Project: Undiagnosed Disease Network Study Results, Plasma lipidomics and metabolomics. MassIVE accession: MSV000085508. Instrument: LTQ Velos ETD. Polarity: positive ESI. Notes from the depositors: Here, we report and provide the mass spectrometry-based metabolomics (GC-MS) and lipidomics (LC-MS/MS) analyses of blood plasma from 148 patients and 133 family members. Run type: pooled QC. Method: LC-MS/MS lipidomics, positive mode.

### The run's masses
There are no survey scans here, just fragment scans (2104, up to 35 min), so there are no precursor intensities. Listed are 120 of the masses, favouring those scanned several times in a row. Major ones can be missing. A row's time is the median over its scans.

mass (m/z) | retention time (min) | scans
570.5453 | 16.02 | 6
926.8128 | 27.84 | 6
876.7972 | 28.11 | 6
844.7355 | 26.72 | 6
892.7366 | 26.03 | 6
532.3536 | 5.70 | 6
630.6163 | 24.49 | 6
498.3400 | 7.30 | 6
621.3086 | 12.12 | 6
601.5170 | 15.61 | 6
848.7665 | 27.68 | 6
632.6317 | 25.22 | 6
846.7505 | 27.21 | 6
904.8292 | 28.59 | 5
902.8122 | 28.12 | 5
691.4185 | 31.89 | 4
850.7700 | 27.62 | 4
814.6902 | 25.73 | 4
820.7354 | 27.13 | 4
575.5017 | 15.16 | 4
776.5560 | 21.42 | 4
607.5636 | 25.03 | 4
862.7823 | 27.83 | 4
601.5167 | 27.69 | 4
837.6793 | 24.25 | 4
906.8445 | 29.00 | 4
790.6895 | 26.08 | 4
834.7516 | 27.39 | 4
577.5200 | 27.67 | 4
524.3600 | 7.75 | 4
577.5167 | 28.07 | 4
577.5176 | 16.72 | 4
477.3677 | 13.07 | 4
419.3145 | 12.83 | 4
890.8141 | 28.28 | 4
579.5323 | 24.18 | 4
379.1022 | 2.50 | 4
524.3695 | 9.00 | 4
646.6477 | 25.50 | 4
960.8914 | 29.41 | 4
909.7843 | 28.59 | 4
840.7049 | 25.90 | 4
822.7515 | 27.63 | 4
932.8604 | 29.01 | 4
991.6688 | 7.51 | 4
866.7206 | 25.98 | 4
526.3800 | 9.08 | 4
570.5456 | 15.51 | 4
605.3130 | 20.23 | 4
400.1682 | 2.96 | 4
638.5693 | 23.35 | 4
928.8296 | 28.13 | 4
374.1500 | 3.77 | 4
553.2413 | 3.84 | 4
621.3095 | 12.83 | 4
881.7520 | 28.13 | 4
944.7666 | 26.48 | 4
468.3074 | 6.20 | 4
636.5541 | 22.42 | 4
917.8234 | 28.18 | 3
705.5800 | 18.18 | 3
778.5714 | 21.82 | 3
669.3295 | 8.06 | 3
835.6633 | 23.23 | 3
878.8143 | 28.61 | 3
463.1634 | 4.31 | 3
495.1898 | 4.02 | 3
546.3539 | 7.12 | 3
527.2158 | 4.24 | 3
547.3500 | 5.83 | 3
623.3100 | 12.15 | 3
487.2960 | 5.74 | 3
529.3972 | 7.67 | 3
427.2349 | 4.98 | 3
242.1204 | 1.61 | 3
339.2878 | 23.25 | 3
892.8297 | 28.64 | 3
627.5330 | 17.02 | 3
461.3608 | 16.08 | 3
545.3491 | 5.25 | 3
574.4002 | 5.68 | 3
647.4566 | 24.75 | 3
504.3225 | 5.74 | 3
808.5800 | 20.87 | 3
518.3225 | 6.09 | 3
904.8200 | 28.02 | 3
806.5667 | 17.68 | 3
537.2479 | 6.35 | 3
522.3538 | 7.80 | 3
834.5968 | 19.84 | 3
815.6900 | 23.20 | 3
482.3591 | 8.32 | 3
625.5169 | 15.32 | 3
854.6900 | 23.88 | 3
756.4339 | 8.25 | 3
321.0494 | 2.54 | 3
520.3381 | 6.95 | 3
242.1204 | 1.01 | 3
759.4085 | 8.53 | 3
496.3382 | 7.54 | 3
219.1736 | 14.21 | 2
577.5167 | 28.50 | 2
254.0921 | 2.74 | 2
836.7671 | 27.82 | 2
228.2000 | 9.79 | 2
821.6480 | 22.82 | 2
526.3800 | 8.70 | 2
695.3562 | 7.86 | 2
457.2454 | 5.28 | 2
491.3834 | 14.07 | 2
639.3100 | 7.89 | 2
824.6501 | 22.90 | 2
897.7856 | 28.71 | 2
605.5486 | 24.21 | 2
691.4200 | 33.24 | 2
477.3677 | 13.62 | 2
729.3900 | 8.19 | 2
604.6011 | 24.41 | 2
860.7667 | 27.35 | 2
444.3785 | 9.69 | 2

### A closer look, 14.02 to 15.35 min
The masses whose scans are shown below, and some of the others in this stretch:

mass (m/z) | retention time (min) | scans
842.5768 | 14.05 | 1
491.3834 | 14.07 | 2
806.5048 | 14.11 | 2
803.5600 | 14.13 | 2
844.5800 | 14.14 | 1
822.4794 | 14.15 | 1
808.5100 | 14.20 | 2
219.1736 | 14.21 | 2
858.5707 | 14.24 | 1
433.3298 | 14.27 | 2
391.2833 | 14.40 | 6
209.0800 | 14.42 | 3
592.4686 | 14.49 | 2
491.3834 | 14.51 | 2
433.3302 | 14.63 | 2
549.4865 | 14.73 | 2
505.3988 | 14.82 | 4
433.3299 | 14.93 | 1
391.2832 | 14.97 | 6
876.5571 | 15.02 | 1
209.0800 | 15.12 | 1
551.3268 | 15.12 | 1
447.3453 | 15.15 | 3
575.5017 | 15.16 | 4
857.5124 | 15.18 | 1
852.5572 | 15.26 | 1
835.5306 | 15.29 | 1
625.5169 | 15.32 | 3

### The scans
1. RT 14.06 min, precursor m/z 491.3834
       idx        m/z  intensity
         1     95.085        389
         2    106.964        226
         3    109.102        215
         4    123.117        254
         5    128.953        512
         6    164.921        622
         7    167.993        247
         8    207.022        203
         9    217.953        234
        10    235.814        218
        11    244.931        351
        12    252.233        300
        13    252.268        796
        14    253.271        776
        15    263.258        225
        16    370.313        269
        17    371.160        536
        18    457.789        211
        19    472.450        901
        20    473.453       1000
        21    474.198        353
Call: Best ion formula, uncertain: C29H51N2O4+. A better scan would help confirm this. Much of the strong signal is not assigned to this ion.

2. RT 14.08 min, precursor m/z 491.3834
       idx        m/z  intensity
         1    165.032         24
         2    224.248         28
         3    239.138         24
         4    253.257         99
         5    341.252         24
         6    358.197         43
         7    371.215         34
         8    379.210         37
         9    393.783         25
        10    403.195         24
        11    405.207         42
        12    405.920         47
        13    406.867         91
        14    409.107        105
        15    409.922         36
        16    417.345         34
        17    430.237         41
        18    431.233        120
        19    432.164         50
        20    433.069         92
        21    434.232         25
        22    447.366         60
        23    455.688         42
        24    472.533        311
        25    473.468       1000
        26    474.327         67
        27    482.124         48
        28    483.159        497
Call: Best ion formula, uncertain: C29H51N2O4+. A better scan would help confirm this. Much of the strong signal is not assigned to this ion.

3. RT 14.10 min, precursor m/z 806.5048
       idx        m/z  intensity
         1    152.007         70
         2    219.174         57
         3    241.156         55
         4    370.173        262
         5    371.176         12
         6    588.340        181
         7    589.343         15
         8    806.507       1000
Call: Tentatively CC(C)Cc1cc(Cn2c(=O)n(Cc3cc(CC(C)C)c(O)c(C(C)(C)C)c3)c(=O)n(Cc3cc(CC(C)C)c(O)c(C(C)(C)C)c3)c2=O)cc(C(C)(C)C)c1O or a related isomer (C48H69N3O6, [M+Na]+). Likely class: Benzene and substituted derivatives.
Peaks:
806.507 = precursor
370.173 = C18H25N3NaO4+
241.156 = C15H22NaO+
219.174 = C15H23O+
152.007 = C3H3N3NaO3+

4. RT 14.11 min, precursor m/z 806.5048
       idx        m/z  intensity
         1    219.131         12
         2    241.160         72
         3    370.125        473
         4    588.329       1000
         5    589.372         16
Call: Ion C48H69N3NaO6+, likely [M+Na]+ of C48H69N3O6; structure open. Likely class: Benzene and substituted derivatives. A better scan would help confirm this.
Peaks:
370.125 = C18H21NNaO6+

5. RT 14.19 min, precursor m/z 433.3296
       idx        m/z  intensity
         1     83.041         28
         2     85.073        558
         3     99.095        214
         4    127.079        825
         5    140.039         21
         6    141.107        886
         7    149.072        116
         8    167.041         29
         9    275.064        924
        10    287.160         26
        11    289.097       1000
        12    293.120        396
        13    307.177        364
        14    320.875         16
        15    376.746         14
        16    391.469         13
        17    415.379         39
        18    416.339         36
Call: Best ion formula, uncertain: C27H45O4+. A better scan would help confirm this. Much of the strong signal is not assigned to this ion.

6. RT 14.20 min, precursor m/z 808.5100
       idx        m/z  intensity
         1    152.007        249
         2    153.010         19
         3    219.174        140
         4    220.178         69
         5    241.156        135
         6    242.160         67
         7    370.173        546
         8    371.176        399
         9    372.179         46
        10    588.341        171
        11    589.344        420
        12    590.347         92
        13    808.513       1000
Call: Best ion formula, uncertain: C48H69N3NaO6+. What was isolated is the M+2 isotope of that ion.

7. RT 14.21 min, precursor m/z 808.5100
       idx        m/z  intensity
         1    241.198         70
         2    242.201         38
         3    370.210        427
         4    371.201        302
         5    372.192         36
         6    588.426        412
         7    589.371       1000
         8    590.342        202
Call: Best ion formula, uncertain: C48H69N3NaO6+. What was isolated is the M+2 isotope of that ion.

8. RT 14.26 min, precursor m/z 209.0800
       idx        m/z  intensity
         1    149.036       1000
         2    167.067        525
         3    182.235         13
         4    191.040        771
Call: Composition C11H13O4+; not identified further. A better scan would help confirm this. Much of the strong signal is not assigned to this ion.

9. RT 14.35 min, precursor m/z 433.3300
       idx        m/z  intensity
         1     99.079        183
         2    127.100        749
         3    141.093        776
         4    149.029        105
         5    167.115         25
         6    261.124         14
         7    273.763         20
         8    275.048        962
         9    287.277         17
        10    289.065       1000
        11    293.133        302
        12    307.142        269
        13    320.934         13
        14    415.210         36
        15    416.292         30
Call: Best ion formula, uncertain: C27H45O4+. A better scan would help confirm this. Much of the strong signal is not assigned to this ion.

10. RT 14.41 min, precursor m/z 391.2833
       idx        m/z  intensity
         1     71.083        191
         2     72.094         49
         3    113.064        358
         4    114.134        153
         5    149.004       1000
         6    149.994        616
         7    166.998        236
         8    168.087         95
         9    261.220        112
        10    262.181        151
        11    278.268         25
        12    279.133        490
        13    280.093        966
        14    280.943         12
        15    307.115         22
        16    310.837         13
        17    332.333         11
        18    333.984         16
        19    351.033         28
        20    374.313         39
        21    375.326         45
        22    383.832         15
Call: Best ion formula, uncertain: C24H39O4+. A better scan would help confirm this. Much of the strong signal is not assigned to this ion.

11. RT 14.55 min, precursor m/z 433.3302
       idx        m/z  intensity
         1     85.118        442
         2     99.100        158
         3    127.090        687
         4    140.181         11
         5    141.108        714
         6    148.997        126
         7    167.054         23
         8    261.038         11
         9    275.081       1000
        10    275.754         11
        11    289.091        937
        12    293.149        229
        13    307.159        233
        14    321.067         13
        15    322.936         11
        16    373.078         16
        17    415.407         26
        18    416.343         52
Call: Best ion formula, uncertain: C27H45O4+. A better scan would help confirm this. Much of the strong signal is not assigned to this ion.

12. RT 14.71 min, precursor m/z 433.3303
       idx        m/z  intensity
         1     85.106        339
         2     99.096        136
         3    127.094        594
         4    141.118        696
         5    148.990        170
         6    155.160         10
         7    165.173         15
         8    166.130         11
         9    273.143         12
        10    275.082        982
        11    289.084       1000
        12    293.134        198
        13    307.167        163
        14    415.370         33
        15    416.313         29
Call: Best ion formula, uncertain: C27H45O4+. A better scan would help confirm this. Much of the strong signal is not assigned to this ion.

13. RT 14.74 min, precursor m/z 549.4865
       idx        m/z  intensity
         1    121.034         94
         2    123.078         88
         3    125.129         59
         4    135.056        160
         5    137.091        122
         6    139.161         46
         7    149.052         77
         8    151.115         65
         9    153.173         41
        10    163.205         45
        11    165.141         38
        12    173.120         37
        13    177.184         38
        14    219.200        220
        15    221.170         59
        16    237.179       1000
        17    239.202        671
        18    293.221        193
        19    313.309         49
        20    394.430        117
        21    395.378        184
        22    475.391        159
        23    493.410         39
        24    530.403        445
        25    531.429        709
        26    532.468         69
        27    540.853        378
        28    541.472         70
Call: Composition C35H65O4+; not identified further. A better scan would help confirm this.

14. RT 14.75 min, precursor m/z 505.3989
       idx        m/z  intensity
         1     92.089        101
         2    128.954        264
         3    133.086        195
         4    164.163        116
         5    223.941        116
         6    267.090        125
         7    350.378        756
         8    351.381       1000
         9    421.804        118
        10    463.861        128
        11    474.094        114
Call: Best ion formula, uncertain: C30H53N2O4+. A better scan would help confirm this.

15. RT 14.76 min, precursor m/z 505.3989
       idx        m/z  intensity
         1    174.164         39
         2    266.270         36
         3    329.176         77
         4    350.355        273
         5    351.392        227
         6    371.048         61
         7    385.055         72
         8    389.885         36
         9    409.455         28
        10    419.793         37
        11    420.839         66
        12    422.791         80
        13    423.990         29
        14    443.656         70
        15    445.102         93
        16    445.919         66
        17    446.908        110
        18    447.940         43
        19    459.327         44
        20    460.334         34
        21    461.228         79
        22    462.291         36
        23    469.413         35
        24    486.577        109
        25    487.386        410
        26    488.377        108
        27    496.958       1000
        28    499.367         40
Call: Best ion formula, uncertain: C30H53N2O4+. A better scan would help confirm this.

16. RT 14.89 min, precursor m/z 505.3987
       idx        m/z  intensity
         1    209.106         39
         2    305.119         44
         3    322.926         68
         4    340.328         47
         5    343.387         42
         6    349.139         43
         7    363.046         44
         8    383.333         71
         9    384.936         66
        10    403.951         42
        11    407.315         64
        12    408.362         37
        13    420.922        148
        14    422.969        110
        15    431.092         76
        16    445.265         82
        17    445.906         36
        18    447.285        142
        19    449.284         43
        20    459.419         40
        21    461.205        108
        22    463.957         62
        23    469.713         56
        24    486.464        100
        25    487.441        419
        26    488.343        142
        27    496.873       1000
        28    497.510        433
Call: Best ion formula, uncertain: C30H53N2O4+. A better scan would help confirm this. Much of the strong signal is not assigned to this ion.

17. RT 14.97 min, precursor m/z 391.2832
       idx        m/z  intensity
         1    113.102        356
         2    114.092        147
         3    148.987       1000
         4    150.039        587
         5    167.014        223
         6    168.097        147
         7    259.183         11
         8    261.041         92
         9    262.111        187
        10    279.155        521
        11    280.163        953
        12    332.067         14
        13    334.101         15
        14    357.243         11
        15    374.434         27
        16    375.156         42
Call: Best ion formula, uncertain: C24H39O4+. Much of the strong signal is not assigned to this ion.

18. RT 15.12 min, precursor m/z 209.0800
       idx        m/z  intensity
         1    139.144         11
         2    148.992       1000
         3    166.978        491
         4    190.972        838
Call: Likely siloxane background ion. A better scan would help confirm this.

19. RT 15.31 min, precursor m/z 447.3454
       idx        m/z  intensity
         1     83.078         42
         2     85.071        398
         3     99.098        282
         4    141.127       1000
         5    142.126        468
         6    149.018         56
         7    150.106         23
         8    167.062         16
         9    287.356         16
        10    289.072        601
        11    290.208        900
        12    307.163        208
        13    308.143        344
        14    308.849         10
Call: Best ion formula, uncertain: C28H47O4+. Much of the strong signal is not assigned to this ion.

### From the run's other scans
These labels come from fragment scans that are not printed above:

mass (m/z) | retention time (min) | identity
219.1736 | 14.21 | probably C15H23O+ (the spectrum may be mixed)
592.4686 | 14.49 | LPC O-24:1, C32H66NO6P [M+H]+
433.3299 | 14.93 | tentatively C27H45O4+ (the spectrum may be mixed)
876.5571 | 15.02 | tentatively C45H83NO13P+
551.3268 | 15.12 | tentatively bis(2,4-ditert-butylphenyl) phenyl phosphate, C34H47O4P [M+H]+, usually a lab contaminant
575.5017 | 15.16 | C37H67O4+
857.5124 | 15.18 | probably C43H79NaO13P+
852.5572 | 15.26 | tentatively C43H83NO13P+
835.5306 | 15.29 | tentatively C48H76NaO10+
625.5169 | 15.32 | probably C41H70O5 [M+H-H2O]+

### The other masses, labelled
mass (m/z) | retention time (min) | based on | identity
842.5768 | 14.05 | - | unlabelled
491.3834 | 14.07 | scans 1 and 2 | tentatively C29H51N2O4+ (the spectrum may be mixed)
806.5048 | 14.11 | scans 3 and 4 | tentatively CC(C)Cc1cc(Cn2c(=O)n(Cc3cc(CC(C)C)c(O)c(C(C)(C)C)c3)c(=O)n(Cc3cc(CC(C)C)c(O)c(C(C)(C)C)c3)c2=O)cc(C(C)(C)C)c1O or an isomer, C48H69N3O6 [M+Na]+, usually a lab contaminant
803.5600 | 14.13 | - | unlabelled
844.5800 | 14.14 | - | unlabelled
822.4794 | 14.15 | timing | probably [M+K]+ of the molecule that gives 806.5048 (C48H69N3O6), usually a lab contaminant
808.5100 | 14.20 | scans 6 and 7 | perhaps an isotope peak of C48H69N3NaO6+
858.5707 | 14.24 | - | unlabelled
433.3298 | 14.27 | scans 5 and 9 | tentatively C27H45O4+ (the spectrum may be mixed)
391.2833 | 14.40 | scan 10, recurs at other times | tentatively C24H39O4+ (the spectrum may be mixed) (perhaps background, or a peak's tail)
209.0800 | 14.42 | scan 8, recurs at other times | probably C11H13O4+ (the spectrum may be mixed) (perhaps background, or a peak's tail)
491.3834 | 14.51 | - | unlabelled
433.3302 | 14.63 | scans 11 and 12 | tentatively C27H45O4+ (the spectrum may be mixed)
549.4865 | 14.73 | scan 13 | probably C35H65O4+
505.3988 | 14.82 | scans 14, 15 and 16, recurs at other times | tentatively C30H53N2O4+ (perhaps background, or a peak's tail)
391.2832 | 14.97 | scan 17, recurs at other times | tentatively C24H39O4+ (the spectrum may be mixed) (perhaps background, or a peak's tail)
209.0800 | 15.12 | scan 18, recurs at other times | probably a siloxane background ion (perhaps background, or a peak's tail)
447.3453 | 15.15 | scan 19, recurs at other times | tentatively C28H47O4+ (the spectrum may be mixed) (perhaps background, or a peak's tail)

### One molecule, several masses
- At 14.11 min, 2 masses probably come from one molecule, tentatively CC(C)Cc1cc(Cn2c(=O)n(Cc3cc(CC(C)C)c(O)c(C(C)(C)C)c3)c(=O)n(Cc3cc(CC(C)C)c(O)c(C(C)(C)C)c3)c2=O)cc(C(C)(C)C)c1O or an isomer (C48H69N3O6), usually a lab contaminant: 806.5048 [M+Na]+ and 822.4794 [M+K]+.